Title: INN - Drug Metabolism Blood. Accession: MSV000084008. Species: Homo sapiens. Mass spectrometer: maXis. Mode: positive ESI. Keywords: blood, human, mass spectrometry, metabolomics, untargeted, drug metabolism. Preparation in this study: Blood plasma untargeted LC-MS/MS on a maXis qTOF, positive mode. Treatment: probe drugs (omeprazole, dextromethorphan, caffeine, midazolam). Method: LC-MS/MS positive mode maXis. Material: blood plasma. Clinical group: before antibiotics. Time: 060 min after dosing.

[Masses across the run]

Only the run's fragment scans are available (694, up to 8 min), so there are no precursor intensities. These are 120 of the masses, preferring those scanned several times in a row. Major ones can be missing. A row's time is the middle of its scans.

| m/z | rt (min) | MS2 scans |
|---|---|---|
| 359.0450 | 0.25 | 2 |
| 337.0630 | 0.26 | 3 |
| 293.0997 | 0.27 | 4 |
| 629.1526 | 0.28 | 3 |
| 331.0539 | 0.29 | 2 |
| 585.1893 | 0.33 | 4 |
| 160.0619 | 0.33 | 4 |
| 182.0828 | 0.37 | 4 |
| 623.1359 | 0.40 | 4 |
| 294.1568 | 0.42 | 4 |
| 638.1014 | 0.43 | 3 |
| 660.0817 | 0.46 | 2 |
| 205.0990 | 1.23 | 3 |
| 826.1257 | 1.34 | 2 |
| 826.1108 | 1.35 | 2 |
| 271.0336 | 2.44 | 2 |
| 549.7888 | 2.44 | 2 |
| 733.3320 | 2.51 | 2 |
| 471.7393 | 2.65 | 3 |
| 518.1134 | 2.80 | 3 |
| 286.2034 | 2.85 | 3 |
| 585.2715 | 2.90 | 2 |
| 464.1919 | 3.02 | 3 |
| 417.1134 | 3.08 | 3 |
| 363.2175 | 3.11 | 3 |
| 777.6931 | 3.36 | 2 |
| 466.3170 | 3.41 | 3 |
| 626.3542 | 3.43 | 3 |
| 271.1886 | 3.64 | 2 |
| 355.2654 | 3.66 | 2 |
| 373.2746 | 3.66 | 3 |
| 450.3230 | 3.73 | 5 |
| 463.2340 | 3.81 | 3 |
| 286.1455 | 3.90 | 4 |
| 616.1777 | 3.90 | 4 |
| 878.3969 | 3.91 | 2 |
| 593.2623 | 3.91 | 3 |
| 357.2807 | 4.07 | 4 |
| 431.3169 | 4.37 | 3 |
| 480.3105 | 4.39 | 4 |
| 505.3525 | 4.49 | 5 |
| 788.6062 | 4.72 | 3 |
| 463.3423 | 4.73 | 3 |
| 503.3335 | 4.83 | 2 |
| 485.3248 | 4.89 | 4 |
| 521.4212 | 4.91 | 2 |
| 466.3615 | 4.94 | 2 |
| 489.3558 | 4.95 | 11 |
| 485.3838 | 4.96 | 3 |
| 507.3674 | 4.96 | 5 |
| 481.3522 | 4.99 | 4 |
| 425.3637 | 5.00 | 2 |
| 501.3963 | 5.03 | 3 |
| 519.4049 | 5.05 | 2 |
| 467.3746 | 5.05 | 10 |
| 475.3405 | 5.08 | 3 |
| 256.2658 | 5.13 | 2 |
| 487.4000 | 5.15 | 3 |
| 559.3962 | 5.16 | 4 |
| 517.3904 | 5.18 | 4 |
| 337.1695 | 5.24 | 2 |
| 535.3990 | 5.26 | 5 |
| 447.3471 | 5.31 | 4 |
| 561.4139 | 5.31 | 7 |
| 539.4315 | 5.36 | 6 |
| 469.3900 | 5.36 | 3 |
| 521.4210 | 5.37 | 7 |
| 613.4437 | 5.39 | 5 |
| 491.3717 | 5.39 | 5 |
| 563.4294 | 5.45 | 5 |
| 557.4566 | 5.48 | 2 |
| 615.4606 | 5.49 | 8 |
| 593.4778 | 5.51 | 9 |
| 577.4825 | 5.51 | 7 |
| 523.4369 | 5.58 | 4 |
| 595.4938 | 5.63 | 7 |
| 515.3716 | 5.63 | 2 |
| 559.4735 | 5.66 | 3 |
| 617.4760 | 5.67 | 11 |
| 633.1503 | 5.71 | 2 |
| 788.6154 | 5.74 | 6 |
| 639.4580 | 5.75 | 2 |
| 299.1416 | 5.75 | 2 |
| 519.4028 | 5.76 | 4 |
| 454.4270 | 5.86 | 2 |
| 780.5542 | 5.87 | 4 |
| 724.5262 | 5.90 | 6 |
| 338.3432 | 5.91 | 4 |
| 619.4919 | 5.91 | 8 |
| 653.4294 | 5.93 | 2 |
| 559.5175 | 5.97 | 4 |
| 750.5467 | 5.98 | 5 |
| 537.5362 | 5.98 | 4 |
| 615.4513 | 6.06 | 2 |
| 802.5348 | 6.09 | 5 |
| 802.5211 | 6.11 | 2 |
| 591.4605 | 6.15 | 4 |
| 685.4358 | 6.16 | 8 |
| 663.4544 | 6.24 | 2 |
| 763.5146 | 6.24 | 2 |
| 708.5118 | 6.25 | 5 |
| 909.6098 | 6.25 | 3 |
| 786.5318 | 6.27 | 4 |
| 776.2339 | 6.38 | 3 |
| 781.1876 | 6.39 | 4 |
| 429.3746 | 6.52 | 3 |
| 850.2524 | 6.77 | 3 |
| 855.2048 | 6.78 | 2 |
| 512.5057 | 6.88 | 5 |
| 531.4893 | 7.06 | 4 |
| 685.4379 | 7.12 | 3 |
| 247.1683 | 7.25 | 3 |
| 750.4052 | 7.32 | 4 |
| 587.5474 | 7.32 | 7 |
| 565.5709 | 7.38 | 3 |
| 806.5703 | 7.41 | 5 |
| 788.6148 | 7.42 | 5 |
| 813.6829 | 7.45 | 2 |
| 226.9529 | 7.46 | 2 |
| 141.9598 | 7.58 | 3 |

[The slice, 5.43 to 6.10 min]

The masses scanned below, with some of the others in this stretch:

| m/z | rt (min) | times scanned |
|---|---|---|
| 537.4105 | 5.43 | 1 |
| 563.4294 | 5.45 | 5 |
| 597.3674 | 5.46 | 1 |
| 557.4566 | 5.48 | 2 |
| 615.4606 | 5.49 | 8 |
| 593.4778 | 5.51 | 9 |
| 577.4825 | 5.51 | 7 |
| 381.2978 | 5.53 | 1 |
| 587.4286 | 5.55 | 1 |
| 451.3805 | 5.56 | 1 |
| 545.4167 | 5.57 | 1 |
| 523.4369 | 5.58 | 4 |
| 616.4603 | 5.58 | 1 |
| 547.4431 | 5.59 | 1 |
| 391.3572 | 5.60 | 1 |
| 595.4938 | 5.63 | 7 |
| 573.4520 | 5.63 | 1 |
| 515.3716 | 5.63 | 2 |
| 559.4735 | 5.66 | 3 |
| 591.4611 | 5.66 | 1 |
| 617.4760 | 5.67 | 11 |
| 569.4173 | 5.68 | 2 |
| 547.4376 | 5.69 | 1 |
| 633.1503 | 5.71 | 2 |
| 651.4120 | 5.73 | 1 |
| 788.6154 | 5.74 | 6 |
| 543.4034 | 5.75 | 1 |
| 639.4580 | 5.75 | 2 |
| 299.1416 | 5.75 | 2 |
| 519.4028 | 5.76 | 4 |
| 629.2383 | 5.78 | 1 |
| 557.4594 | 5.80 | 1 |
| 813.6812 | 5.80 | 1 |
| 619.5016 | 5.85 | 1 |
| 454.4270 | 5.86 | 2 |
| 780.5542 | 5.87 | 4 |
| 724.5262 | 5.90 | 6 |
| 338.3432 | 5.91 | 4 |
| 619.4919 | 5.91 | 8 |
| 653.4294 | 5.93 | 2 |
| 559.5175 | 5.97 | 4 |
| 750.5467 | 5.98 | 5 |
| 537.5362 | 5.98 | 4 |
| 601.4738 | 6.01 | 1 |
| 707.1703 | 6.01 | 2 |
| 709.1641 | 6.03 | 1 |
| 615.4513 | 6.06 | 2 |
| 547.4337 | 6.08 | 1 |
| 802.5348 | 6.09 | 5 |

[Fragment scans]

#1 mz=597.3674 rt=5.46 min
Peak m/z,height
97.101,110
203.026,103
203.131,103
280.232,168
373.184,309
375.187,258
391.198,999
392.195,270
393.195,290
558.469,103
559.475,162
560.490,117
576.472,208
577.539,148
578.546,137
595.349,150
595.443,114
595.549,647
Fragments with one fitting formula: 97.101 C7H13+.

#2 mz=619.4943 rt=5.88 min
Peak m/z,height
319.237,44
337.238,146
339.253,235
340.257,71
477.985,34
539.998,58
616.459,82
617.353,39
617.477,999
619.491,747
Tentative composition C36H68NaO6+. Another ion of the same compound would help confirm this.

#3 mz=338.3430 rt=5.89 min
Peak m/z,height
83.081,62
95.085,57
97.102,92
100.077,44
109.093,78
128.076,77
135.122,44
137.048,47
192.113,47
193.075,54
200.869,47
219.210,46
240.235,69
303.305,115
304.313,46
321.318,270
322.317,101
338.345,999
Likely the lipid FA 22:1 amide (C22H43NO, [M+H]+).

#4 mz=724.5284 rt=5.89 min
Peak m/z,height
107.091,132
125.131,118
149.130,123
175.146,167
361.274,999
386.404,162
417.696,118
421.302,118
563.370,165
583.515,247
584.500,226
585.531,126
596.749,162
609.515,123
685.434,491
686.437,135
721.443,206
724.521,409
Tentative composition C41H75NO7P+.

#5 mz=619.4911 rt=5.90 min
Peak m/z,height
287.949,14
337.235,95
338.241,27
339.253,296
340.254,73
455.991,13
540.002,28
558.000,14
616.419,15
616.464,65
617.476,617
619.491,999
Tentative formulas, best first: C33H67N2O8+ 0.09.

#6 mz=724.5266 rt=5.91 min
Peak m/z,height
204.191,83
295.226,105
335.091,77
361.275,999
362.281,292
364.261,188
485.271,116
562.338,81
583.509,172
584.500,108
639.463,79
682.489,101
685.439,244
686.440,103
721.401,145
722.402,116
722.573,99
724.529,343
Likely the lipid PE O-36:5 (C41H74NO7P, [M+H]+). (p = 0.75).
Annotated peaks:
- m/z 724.529 precursor
- m/z 583.509 C39H67O3+ loss of C2H8NO4P
- m/z 485.271 C25H42O7P+
- m/z 361.275 C23H37O3+
- m/z 295.226 C18H31O3+

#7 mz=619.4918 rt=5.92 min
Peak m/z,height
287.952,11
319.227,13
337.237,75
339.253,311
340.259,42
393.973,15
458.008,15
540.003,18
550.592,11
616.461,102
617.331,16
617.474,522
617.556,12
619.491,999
Tentative composition C36H68NaO6+. Another ion of the same compound would help confirm this.

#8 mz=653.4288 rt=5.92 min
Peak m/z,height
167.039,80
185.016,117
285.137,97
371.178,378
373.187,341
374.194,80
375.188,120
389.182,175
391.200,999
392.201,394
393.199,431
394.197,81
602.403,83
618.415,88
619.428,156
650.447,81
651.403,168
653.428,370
Tentative formulas, best first: C35H62N2O7P+ 0.12.

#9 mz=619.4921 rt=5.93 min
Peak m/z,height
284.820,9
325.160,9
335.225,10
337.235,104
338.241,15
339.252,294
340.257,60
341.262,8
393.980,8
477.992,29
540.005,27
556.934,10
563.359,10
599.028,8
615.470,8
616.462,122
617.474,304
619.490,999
Tentative composition C36H68NaO6+. Another ion of the same compound would help confirm this.

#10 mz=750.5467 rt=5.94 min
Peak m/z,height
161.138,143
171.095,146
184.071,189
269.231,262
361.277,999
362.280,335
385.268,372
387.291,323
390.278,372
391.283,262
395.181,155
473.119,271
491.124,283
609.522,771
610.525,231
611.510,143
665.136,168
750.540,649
Tentative composition C43H77NO7P+.

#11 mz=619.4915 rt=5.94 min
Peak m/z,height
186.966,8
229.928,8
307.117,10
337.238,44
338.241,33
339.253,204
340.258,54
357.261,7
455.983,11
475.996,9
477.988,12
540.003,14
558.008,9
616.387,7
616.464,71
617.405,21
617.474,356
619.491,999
Tentative composition C36H68NaO6+. Another ion of the same compound would help confirm this.

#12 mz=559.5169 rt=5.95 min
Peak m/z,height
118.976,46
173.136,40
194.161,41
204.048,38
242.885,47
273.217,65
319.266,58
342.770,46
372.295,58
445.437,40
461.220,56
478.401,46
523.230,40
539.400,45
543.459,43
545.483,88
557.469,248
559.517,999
Tentative composition C34H68N2NaO2+. Another ion of the same compound would help confirm this.

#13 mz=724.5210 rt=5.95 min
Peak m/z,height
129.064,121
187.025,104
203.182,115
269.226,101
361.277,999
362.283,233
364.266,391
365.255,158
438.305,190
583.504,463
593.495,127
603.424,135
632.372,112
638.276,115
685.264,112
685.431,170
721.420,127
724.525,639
A weak lead: PE O-36:5, C41H74NO7P, [M+H]+. (p = 0.58).
Annotated peaks:
- m/z 724.525 precursor
- m/z 269.226 C20H29+
- m/z 203.182 C15H23+

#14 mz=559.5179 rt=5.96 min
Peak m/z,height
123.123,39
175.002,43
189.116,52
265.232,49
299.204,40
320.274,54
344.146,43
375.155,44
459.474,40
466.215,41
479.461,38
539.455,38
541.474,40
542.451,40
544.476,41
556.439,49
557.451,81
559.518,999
Tentative composition C34H68N2NaO2+. Another ion of the same compound would help confirm this.

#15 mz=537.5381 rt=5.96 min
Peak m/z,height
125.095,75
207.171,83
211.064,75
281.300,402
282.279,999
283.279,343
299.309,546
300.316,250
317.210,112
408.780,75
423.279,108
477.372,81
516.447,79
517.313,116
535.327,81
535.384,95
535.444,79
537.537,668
Tentatively N-[2-(hexadecanoylamino)ethyl]hexadecanamide, CCCCCCCCCCCCCCCC(=O)NCCNC(=O)CCCCCCCCCCCCCCC or a related isomer (C34H68N2O2, [M+H]+). This scan alone may not settle the call. (p = 0.63).
Annotated peaks:
- m/z 537.537 precursor
- m/z 299.309 C18H39N2O+
- m/z 282.279 C18H36NO+
- m/z 125.095 C8H13O+

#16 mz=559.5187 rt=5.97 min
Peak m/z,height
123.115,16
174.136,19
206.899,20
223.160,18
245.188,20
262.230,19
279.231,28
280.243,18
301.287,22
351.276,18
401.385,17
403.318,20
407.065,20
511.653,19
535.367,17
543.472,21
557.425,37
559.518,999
Appears at about the same time as scan 15, and the two masses fit one molecule, C34H68N2O2, as [M+H]+ there and [M+Na]+ here. The ion is then C34H68N2NaO2+.

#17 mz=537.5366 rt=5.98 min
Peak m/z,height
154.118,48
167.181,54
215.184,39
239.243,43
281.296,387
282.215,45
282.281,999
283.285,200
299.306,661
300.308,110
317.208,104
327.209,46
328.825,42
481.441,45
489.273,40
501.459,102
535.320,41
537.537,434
Tentatively N-[2-(hexadecanoylamino)ethyl]hexadecanamide, CCCCCCCCCCCCCCCC(=O)NCCNC(=O)CCCCCCCCCCCCCCC or a related isomer (C34H68N2O2, [M+H]+). This scan alone may not settle the call. (p = 0.63).
Annotated peaks:
- m/z 537.537 precursor
- m/z 299.306 C18H39N2O+
- m/z 282.281 C18H36NO+
- m/z 281.296 C18H37N2+
- m/z 167.181 C12H23+

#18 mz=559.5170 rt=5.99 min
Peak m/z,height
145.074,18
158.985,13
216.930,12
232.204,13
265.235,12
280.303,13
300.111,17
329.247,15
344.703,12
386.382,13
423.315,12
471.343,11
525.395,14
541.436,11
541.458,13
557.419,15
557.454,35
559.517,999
Comes out with scan 15, and the two masses fit one molecule, C34H68N2O2, as [M+H]+ there and [M+Na]+ here. So this ion is probably C34H68N2NaO2+.

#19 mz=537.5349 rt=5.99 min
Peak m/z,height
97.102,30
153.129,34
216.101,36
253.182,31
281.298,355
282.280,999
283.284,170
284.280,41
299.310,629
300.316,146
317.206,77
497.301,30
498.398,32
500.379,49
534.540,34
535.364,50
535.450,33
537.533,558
Tentatively N-[2-(hexadecanoylamino)ethyl]hexadecanamide, CCCCCCCCCCCCCCCC(=O)NCCNC(=O)CCCCCCCCCCCCCCC or a related isomer (C34H68N2O2, [M+H]+). (p = 0.63).
Annotated peaks:
- m/z 537.533 precursor
- m/z 282.280 C18H36NO+
- m/z 281.298 C18H37N2+

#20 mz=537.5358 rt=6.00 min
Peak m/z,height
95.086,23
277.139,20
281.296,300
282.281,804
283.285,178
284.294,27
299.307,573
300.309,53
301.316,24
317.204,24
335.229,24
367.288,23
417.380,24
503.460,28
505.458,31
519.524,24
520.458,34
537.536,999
Tentatively N-[2-(hexadecanoylamino)ethyl]hexadecanamide, CCCCCCCCCCCCCCCC(=O)NCCNC(=O)CCCCCCCCCCCCCCC or a related isomer (C34H68N2O2, [M+H]+). (p = 0.65).
Annotated peaks:
- m/z 537.536 precursor
- m/z 299.307 C18H39N2O+
- m/z 282.281 C18H36NO+
- m/z 281.296 C18H37N2+

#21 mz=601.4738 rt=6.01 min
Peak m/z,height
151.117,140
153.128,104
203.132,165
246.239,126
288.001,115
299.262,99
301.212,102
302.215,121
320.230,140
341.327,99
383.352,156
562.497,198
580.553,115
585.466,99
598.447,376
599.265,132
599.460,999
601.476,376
Tentative composition C36H66NaO5+. Another ion of the same compound would help confirm this.

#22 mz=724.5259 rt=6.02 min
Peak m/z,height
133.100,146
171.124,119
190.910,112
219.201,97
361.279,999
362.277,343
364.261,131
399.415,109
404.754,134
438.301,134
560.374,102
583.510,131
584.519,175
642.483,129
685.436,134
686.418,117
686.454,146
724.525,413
Tentative composition C41H75NO7P+. (p = 0.75). Likely class: Glycerophospholipids.
Annotated peaks:
- m/z 724.525 precursor
- m/z 642.483 C36H69NO6P+ loss of C5H6O
- m/z 583.510 C39H67O3+ loss of C2H8NO4P
- m/z 560.374 C29H55NO7P+ loss of C12H20
- m/z 438.301 C21H45NO6P+
- m/z 133.100 C10H13+

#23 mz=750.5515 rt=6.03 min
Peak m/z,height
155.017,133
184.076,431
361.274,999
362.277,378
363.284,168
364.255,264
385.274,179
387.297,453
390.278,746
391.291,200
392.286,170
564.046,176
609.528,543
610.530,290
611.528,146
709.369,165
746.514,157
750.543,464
Tentative composition C43H77NO7P+. This scan alone may not settle the call. (p = 0.66).
Annotated peaks:
- m/z 750.543 precursor
- m/z 610.530 C37H73NO3P+ loss of C6H4O4
- m/z 609.528 C41H69O3+ loss of C2H8NO4P
- m/z 361.274 C23H37O3+

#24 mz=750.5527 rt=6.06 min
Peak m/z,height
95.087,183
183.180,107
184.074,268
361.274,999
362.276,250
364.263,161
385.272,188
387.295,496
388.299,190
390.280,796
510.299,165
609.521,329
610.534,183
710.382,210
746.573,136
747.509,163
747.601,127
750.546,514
Tentative composition C43H77NO7P+. This scan alone may not settle the call. (p = 0.83).
Annotated peaks:
- m/z 750.546 precursor
- m/z 510.299 C27H45NO6P+
- m/z 361.274 C23H37O3+
- m/z 95.087 C7H11+

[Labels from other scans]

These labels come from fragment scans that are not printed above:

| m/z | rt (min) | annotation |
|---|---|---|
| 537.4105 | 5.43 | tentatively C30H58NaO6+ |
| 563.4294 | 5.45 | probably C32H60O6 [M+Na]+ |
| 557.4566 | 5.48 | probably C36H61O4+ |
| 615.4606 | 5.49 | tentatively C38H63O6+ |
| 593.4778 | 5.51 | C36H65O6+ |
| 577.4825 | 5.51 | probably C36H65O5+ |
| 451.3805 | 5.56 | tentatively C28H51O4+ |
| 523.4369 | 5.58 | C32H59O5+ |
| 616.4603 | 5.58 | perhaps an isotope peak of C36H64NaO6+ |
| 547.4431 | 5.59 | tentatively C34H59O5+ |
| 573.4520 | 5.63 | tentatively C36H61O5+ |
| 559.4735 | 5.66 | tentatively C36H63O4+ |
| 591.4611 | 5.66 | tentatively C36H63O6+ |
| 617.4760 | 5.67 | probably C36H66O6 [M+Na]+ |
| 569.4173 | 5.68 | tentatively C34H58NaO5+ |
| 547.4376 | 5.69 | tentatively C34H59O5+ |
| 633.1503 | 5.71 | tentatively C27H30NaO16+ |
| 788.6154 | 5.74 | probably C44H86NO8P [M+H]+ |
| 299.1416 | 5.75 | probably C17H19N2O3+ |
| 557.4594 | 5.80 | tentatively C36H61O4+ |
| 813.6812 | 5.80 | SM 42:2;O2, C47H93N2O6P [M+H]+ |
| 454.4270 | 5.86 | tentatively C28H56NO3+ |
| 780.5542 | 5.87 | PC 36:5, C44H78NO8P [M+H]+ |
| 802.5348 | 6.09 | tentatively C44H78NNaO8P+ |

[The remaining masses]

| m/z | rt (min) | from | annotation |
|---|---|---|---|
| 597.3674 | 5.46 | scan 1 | no label |
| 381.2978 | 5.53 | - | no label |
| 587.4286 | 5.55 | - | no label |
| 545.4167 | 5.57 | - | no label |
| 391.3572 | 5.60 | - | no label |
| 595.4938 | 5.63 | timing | probably [M+H]+ of the molecule that gives 617.4760 (C36H66O6) |
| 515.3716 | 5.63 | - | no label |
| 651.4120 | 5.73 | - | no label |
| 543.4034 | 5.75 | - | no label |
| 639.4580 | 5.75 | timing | probably [M+2Na-H]+ of the molecule that gives 617.4760 (C36H66O6) |
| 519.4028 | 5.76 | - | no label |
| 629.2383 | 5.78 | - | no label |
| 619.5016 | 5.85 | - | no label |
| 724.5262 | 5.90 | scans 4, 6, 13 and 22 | likely PE O-36:5, C41H74NO7P [M+H]+ |
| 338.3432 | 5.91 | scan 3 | likely FA 22:1 amide, C22H43NO [M+H]+, usually a lab contaminant |
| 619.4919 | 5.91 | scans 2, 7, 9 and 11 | tentatively C36H68NaO6+ |
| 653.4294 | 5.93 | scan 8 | no label |
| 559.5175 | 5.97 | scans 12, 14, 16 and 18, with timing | probably [M+Na]+ of the molecule that gives 537.5362 (tentatively N-[2-(hexadecanoylamino)ethyl]hexadecanamide or an isomer), usually a lab contaminant |
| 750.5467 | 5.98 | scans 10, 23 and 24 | tentatively C43H77NO7P+ |
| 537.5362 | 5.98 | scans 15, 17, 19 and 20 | tentatively N-[2-(hexadecanoylamino)ethyl]hexadecanamide or an isomer, C34H68N2O2 [M+H]+, usually a lab contaminant |
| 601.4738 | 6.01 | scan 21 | tentatively C36H66NaO5+ |
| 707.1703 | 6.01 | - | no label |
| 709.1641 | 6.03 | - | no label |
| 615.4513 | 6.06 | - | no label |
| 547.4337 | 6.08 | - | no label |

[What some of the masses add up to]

- At 5.67 min, 3 masses probably come from one molecule, C36H66O6: 617.4760 [M+Na]+, 595.4938 [M+H]+ and 639.4580 [M+2Na-H]+.
- At 5.98 min, 2 masses probably come from one molecule, tentatively N-[2-(hexadecanoylamino)ethyl]hexadecanamide or an isomer (C34H68N2O2), usually a lab contaminant: 537.5362 [M+H]+ and 559.5175 [M+Na]+.